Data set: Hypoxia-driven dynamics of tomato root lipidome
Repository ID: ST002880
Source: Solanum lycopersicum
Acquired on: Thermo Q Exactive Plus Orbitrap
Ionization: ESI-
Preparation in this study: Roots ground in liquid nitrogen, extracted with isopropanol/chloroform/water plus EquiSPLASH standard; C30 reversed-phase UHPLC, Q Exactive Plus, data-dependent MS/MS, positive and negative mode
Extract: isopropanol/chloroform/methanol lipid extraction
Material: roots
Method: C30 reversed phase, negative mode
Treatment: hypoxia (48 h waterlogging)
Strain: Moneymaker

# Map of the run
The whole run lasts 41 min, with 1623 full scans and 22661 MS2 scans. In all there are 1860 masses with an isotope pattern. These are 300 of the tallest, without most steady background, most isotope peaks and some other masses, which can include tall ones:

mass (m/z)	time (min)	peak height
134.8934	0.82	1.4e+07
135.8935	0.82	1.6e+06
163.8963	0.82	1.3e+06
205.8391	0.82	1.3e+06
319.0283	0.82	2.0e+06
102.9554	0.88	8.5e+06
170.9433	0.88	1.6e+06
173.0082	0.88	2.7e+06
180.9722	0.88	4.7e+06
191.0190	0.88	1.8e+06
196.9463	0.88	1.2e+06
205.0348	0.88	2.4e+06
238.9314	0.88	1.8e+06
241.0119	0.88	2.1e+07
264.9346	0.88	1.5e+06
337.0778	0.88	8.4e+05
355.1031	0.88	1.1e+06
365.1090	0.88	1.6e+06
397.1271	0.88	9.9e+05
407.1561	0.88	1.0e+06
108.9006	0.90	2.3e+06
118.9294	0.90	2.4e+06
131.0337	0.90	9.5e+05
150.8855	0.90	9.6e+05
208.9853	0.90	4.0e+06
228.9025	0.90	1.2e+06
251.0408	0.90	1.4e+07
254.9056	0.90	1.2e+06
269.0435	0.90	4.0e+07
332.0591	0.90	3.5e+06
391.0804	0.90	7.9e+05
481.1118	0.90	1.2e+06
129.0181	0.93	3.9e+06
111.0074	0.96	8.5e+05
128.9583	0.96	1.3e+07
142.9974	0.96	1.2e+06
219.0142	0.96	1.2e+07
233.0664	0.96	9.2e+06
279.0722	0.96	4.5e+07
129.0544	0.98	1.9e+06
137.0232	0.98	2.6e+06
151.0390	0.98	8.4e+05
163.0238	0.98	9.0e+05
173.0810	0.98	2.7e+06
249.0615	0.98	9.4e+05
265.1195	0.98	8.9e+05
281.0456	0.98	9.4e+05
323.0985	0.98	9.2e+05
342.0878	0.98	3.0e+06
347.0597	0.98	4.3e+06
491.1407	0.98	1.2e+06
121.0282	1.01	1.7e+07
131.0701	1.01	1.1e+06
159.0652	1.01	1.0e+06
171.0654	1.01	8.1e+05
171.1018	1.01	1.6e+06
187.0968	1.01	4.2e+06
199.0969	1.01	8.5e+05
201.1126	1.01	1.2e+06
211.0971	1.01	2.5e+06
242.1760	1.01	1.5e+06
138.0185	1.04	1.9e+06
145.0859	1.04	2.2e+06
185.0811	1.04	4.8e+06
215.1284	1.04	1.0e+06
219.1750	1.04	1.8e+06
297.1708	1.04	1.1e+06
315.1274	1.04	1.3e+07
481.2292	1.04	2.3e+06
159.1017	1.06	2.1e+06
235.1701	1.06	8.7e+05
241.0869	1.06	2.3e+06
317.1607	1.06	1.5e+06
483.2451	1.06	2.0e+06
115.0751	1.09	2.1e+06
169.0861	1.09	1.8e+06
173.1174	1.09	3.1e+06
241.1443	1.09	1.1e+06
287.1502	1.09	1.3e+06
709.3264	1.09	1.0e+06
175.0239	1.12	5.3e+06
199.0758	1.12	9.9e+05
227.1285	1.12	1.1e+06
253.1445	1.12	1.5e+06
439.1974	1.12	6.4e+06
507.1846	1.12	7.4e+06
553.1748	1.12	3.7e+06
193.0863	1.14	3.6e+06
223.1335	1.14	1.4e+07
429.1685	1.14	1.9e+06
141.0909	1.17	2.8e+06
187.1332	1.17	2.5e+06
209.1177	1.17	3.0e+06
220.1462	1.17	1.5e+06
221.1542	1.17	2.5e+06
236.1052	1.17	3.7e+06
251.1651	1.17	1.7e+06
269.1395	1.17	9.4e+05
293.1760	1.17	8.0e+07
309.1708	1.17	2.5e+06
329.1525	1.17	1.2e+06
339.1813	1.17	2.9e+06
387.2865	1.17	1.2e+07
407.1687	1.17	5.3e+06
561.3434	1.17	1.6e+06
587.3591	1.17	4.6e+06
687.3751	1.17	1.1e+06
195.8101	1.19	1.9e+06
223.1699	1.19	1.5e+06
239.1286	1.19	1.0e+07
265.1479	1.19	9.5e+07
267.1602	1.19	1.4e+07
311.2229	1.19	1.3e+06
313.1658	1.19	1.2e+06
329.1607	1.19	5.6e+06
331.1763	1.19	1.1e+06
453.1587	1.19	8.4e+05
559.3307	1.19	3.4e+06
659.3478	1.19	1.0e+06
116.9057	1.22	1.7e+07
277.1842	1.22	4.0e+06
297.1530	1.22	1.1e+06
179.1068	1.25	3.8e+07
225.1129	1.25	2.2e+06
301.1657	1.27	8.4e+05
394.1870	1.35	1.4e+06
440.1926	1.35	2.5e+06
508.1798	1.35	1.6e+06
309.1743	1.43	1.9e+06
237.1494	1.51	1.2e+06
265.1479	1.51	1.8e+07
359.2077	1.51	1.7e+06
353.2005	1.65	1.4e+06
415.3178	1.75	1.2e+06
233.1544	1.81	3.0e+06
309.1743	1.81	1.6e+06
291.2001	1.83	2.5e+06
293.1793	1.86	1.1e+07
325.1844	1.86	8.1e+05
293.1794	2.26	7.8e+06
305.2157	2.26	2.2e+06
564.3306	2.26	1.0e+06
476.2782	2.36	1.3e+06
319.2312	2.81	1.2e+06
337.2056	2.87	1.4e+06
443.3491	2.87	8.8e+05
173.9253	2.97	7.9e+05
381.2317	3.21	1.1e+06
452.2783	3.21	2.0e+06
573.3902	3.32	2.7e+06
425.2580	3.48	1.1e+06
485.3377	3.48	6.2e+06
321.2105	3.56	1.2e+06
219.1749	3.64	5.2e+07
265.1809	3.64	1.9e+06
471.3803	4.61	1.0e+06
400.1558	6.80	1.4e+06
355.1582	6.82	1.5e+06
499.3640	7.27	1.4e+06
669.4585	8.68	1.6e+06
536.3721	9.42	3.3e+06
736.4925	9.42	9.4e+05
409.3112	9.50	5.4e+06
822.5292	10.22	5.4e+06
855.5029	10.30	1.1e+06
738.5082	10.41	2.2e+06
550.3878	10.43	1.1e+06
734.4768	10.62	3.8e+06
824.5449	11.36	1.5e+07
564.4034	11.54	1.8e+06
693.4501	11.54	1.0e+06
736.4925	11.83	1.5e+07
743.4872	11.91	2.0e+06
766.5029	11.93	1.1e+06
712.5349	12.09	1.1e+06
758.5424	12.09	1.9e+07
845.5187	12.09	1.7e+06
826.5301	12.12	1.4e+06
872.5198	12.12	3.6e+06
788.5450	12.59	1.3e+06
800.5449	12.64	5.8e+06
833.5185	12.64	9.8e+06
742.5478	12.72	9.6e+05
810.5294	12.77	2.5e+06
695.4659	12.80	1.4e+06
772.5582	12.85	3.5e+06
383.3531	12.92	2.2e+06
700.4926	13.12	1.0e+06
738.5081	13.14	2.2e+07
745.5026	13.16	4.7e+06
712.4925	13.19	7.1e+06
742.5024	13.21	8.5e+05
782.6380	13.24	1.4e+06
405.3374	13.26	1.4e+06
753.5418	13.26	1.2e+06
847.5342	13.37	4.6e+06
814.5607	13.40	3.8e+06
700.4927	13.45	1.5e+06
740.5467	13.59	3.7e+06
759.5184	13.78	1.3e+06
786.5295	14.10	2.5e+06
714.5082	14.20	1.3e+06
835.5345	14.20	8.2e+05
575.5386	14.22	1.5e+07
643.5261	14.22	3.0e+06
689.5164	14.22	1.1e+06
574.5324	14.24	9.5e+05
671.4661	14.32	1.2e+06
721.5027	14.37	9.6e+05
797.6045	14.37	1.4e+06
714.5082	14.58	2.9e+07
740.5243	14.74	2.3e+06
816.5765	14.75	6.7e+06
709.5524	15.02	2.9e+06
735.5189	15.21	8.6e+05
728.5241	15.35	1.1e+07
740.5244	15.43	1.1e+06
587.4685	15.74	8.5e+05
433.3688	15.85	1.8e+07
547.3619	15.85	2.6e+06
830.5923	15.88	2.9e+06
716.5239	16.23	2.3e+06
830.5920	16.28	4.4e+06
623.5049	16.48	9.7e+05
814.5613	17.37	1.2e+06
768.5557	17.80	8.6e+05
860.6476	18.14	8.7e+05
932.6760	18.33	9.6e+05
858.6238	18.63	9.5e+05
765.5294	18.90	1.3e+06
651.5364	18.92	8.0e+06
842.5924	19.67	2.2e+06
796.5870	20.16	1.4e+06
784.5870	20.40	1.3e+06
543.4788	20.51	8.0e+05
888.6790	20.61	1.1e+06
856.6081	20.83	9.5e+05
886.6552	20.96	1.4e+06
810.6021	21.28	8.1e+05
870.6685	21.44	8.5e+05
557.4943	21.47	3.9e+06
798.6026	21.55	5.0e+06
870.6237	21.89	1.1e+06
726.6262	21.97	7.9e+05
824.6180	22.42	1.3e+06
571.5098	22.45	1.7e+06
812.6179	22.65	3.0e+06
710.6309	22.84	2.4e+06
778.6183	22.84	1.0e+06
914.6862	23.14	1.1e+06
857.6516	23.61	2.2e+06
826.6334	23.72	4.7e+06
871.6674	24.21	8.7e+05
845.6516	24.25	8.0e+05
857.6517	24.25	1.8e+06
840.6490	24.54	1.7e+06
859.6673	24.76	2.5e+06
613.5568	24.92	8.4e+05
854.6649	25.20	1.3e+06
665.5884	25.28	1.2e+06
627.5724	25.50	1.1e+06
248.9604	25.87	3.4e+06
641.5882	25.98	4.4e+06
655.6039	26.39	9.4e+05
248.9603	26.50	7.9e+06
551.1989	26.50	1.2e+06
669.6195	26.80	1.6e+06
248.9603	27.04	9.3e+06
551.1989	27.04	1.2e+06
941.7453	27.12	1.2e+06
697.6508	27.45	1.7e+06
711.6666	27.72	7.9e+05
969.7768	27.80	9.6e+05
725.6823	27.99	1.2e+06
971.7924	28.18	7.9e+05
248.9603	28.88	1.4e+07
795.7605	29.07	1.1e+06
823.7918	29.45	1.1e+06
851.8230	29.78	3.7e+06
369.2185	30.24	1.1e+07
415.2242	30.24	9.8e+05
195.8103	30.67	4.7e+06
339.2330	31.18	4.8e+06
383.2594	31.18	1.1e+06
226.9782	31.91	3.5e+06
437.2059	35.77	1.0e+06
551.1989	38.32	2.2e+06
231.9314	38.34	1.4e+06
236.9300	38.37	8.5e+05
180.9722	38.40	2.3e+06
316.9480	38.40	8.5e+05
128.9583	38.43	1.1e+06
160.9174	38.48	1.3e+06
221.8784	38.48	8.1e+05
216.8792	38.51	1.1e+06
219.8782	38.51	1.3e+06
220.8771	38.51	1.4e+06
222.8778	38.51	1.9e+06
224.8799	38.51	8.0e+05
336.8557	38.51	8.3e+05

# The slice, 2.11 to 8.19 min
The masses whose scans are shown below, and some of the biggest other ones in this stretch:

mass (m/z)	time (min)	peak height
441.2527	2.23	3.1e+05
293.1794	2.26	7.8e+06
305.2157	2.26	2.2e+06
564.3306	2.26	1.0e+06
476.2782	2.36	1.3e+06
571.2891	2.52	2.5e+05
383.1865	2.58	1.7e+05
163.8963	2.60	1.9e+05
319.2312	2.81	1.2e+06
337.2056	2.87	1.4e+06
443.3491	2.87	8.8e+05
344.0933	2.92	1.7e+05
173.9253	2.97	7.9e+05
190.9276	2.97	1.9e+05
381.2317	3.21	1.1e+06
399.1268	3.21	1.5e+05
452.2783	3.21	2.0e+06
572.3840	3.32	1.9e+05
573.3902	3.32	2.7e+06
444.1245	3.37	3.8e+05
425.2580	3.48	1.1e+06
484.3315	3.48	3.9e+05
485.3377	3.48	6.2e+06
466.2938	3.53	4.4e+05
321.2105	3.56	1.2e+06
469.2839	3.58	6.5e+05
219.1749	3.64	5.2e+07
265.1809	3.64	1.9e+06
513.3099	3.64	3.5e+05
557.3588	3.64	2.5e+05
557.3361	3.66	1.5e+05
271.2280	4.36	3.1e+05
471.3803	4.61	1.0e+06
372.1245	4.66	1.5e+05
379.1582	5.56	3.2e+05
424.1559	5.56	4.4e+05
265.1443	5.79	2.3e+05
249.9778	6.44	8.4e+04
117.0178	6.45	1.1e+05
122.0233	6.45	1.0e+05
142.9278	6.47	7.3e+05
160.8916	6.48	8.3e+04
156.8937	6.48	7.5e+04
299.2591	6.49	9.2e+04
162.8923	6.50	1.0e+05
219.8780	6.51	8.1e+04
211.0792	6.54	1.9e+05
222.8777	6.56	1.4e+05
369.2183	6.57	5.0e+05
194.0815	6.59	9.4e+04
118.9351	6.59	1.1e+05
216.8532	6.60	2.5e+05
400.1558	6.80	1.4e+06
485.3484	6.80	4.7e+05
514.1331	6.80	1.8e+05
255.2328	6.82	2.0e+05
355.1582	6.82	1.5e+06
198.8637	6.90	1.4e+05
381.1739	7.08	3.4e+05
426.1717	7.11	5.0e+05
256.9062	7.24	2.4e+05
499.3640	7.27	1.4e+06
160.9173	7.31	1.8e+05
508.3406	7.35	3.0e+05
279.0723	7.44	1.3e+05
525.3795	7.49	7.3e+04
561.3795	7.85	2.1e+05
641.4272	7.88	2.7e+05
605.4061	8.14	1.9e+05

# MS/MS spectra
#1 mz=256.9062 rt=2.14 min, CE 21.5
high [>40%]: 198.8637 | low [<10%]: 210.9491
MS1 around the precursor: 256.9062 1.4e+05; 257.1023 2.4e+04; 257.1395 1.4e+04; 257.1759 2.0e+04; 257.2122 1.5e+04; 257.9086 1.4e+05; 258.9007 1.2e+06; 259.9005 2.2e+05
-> Reads as inorganic or metal-containing ion. A better scan would help confirm this. Estimated probability 0.78.

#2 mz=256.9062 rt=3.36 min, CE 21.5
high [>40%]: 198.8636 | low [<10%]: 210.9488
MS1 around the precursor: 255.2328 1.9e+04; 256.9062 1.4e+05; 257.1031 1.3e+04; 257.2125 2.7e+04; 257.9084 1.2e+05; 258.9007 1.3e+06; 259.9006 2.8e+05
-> Reads as inorganic or metal-containing ion. A better scan would help confirm this. Estimated probability 0.78.

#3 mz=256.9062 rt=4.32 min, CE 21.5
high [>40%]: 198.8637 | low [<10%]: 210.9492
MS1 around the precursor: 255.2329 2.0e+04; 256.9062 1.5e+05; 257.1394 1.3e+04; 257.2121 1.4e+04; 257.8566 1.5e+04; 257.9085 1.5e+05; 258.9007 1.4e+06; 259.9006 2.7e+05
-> Reads as inorganic or metal-containing ion. A better scan would help confirm this. Estimated probability 0.78.

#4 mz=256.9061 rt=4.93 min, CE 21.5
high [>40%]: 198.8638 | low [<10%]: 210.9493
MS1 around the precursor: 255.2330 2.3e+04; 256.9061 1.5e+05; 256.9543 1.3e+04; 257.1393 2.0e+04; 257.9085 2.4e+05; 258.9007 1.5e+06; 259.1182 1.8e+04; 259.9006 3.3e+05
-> Reads as inorganic or metal-containing ion. A better scan would help confirm this. Estimated probability 0.78.

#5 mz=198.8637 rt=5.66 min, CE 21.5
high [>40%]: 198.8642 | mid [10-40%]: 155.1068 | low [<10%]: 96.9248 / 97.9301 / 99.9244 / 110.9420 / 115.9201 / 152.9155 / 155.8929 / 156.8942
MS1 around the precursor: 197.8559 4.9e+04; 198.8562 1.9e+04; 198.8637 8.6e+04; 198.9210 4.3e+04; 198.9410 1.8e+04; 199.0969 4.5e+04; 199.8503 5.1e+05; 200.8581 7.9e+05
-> Reads as inorganic or metal-containing ion. Estimated probability 0.80. The spectrum may be mixed.

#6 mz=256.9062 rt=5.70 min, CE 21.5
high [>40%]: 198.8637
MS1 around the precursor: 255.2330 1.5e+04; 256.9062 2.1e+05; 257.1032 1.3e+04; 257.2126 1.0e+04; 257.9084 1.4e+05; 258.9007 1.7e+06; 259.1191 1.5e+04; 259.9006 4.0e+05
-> Reads as inorganic or metal-containing ion. A better scan would help confirm this. Estimated probability 0.78.

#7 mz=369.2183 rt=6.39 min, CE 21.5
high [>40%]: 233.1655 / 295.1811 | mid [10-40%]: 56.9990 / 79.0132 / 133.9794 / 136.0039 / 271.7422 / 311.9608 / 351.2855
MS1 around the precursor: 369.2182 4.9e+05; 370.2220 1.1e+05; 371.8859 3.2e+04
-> Best ion formula, uncertain: C22H29N2O3-. A better scan would help confirm this. Estimated probability 0.81.

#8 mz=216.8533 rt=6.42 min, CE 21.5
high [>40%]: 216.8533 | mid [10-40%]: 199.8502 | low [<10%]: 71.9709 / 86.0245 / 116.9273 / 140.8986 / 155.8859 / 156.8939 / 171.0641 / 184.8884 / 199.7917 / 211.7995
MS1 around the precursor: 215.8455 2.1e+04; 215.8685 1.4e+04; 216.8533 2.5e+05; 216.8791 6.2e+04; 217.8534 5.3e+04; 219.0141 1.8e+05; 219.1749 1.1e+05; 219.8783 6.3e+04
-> Reads as inorganic or metal-containing ion. Estimated probability 0.80.

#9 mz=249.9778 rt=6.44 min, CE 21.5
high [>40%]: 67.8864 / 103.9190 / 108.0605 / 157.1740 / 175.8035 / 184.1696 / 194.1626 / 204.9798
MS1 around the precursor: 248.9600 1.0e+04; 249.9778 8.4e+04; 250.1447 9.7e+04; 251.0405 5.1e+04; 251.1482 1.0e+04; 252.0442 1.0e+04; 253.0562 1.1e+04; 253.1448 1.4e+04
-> Reads as inorganic or metal-containing ion. A better scan would help confirm this. Estimated probability 0.78. The spectrum may be mixed.

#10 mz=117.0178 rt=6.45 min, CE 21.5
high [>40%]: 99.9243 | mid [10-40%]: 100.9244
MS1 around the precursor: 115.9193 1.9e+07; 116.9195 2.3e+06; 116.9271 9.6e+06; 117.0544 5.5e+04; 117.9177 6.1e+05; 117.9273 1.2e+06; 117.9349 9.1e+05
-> Reads as inorganic or metal-containing ion. A better scan would help confirm this. Estimated probability 0.78. The spectrum may be mixed.

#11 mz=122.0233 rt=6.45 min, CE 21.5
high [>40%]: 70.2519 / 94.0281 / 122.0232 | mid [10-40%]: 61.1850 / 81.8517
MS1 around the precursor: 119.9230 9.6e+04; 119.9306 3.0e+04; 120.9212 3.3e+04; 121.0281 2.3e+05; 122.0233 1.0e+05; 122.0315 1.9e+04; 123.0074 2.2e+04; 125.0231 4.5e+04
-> Reads as inorganic or metal-containing ion. A better scan would help confirm this. Estimated probability 0.78.

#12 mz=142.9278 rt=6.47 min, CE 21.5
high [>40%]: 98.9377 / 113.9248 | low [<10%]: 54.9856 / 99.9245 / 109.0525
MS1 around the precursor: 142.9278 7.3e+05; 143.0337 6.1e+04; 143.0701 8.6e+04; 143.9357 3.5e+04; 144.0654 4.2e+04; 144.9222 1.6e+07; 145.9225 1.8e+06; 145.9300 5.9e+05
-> Reads as inorganic or metal-containing ion. A better scan would help confirm this. Estimated probability 0.78.

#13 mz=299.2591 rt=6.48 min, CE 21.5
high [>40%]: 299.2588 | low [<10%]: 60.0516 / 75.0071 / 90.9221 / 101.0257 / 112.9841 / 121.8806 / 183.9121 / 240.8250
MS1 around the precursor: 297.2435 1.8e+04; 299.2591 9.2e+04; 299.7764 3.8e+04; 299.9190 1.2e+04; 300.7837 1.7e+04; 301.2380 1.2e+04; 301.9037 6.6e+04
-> Best ion formula, uncertain: C18H35O3-.

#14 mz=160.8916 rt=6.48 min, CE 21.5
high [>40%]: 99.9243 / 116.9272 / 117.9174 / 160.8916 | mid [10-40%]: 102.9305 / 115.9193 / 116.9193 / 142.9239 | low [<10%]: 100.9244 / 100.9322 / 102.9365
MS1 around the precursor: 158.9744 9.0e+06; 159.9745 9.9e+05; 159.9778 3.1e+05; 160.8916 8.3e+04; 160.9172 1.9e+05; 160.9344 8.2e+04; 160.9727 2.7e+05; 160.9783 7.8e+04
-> Reads as inorganic or metal-containing ion. Estimated probability 0.80. The spectrum may be mixed.

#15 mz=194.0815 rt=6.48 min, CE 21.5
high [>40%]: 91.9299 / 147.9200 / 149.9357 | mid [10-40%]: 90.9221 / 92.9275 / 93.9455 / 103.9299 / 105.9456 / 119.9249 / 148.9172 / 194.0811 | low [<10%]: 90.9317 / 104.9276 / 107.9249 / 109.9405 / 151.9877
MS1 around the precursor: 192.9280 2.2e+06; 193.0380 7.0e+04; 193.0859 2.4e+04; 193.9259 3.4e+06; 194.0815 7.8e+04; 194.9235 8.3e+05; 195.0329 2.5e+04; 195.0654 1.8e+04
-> Reads as inorganic or metal-containing ion. Estimated probability 0.80. The spectrum may be mixed.

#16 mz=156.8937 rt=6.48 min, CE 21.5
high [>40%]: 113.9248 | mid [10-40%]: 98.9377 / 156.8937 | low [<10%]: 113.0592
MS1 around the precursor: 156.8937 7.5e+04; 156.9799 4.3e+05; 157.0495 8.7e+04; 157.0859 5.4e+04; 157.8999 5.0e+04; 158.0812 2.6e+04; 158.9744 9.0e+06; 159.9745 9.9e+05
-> Reads as inorganic or metal-containing ion. Estimated probability 0.80. The spectrum may be mixed.

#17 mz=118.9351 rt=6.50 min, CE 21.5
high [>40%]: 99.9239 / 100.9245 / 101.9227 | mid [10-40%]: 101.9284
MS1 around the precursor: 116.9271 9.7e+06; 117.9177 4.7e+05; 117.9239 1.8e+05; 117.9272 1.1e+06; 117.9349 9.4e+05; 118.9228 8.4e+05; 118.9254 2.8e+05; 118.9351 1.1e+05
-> Reads as inorganic or metal-containing ion. A better scan would help confirm this. Estimated probability 0.78. The spectrum may be mixed.

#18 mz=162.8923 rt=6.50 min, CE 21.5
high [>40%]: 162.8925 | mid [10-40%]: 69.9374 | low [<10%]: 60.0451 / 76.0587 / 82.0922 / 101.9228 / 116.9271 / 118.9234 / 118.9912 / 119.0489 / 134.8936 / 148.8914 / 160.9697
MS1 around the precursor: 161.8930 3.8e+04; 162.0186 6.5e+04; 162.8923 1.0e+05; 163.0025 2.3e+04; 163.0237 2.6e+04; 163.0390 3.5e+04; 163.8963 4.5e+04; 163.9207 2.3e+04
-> Reads as inorganic or metal-containing ion. Estimated probability 0.65.

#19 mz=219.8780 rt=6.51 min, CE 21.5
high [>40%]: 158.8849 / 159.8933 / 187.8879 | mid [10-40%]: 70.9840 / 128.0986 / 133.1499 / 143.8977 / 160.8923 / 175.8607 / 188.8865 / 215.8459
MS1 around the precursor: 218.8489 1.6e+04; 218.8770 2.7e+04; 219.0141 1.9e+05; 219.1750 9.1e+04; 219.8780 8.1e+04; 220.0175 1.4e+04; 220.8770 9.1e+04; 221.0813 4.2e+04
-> Reads as inorganic or metal-containing ion. Estimated probability 0.80. The spectrum may be mixed.

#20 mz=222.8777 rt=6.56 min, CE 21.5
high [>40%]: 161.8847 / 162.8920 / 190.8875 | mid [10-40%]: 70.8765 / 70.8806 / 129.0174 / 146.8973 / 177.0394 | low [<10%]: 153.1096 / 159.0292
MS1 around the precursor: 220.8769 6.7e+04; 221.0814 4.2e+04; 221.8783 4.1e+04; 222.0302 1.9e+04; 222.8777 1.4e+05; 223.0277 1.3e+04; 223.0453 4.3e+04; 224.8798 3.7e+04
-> Reads as inorganic or metal-containing ion. Estimated probability 0.80.

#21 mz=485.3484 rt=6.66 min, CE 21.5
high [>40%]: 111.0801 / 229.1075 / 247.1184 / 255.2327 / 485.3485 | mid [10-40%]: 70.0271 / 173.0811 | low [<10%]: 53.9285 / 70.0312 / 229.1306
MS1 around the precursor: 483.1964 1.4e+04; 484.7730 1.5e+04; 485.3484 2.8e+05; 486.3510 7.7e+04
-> Ion formula C27H49O7-; adduct and structure open. Estimated probability 0.99.

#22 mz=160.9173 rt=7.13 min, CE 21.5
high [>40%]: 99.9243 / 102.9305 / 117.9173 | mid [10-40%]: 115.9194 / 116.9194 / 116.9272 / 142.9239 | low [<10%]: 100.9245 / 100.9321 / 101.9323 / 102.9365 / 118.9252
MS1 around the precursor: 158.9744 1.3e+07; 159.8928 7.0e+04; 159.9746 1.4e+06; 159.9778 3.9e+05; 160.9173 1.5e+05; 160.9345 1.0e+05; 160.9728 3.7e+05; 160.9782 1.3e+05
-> Reads as inorganic or metal-containing ion. Estimated probability 0.80. The spectrum may be mixed.

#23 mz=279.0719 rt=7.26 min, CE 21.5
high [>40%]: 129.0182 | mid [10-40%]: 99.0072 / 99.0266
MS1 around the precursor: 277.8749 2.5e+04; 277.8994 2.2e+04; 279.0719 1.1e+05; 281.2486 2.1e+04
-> Losses from the precursor: C6H12O6 to 99.0072. Best ion formula, uncertain: C10H15O9-. A better scan would help confirm this.

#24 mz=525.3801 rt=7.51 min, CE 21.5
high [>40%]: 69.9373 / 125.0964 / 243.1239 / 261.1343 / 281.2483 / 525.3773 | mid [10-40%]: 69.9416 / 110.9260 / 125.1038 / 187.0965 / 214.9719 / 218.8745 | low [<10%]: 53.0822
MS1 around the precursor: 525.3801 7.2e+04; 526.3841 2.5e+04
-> Best ion formula, uncertain: C30H53O7-. The call may need more than this one scan. Estimated probability 0.84.

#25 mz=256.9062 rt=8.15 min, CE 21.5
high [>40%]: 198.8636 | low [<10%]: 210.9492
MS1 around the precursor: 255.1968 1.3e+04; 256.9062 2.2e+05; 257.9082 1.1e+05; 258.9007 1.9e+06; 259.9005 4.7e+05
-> Reads as inorganic or metal-containing ion. A better scan would help confirm this. Estimated probability 0.78.

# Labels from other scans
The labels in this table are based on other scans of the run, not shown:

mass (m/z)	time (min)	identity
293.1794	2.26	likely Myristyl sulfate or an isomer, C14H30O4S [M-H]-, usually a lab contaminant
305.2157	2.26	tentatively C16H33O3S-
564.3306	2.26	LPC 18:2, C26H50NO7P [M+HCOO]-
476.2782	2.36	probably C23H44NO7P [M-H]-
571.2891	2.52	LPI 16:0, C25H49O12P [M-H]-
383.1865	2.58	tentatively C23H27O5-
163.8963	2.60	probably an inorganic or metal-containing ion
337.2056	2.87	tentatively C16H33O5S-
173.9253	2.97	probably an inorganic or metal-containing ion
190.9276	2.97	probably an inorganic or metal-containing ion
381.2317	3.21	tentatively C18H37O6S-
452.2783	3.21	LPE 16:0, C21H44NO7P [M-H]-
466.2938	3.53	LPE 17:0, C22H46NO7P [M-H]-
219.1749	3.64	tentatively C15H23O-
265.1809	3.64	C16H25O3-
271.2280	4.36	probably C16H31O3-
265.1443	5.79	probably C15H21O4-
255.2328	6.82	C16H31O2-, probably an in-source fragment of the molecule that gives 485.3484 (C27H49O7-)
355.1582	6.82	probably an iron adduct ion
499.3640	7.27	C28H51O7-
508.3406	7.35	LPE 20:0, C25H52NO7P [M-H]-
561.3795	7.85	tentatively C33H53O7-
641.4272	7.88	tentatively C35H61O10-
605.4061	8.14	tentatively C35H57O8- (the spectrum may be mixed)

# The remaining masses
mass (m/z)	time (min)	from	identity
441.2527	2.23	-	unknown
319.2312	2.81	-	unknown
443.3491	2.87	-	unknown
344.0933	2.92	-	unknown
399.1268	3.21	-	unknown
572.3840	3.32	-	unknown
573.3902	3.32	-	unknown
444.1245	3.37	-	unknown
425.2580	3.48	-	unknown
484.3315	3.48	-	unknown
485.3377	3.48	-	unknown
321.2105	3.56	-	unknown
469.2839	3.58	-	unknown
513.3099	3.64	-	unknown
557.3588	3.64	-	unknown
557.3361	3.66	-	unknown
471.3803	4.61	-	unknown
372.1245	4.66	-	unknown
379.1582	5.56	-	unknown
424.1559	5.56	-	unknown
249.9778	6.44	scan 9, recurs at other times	probably an inorganic or metal-containing ion (perhaps background, or a peak's tail)
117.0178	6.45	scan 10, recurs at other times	probably an inorganic or metal-containing ion (perhaps background, or a peak's tail)
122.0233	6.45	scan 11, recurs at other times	probably an inorganic or metal-containing ion (perhaps background, or a peak's tail)
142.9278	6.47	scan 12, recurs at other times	probably an inorganic or metal-containing ion (perhaps background, or a peak's tail)
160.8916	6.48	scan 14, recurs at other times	probably an inorganic or metal-containing ion (perhaps background, or a peak's tail)
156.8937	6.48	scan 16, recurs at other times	probably an inorganic or metal-containing ion (perhaps background, or a peak's tail)
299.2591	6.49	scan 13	tentatively C18H35O3-
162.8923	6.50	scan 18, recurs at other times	probably an inorganic or metal-containing ion (perhaps background, or a peak's tail)
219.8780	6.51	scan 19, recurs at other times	probably an inorganic or metal-containing ion (perhaps background, or a peak's tail)
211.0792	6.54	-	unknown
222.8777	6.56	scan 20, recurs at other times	probably an inorganic or metal-containing ion (perhaps background, or a peak's tail)
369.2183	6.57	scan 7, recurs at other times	tentatively C22H29N2O3- (perhaps background, or a peak's tail)
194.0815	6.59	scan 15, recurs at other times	probably an inorganic or metal-containing ion (perhaps background, or a peak's tail)
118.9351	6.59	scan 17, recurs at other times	probably an inorganic or metal-containing ion (perhaps background, or a peak's tail)
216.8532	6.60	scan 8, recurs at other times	probably an inorganic or metal-containing ion (perhaps background, or a peak's tail)
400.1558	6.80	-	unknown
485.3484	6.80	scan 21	C27H49O7-
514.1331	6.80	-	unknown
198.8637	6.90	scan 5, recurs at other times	probably an inorganic or metal-containing ion (perhaps background, or a peak's tail)
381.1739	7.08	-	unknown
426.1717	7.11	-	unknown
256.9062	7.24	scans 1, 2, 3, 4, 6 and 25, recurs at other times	probably an inorganic or metal-containing ion (perhaps background, or a peak's tail)
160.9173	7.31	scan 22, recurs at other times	probably an inorganic or metal-containing ion (perhaps background, or a peak's tail)
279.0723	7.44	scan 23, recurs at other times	tentatively C10H15O9- (perhaps background, or a peak's tail)
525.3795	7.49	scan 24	tentatively C30H53O7-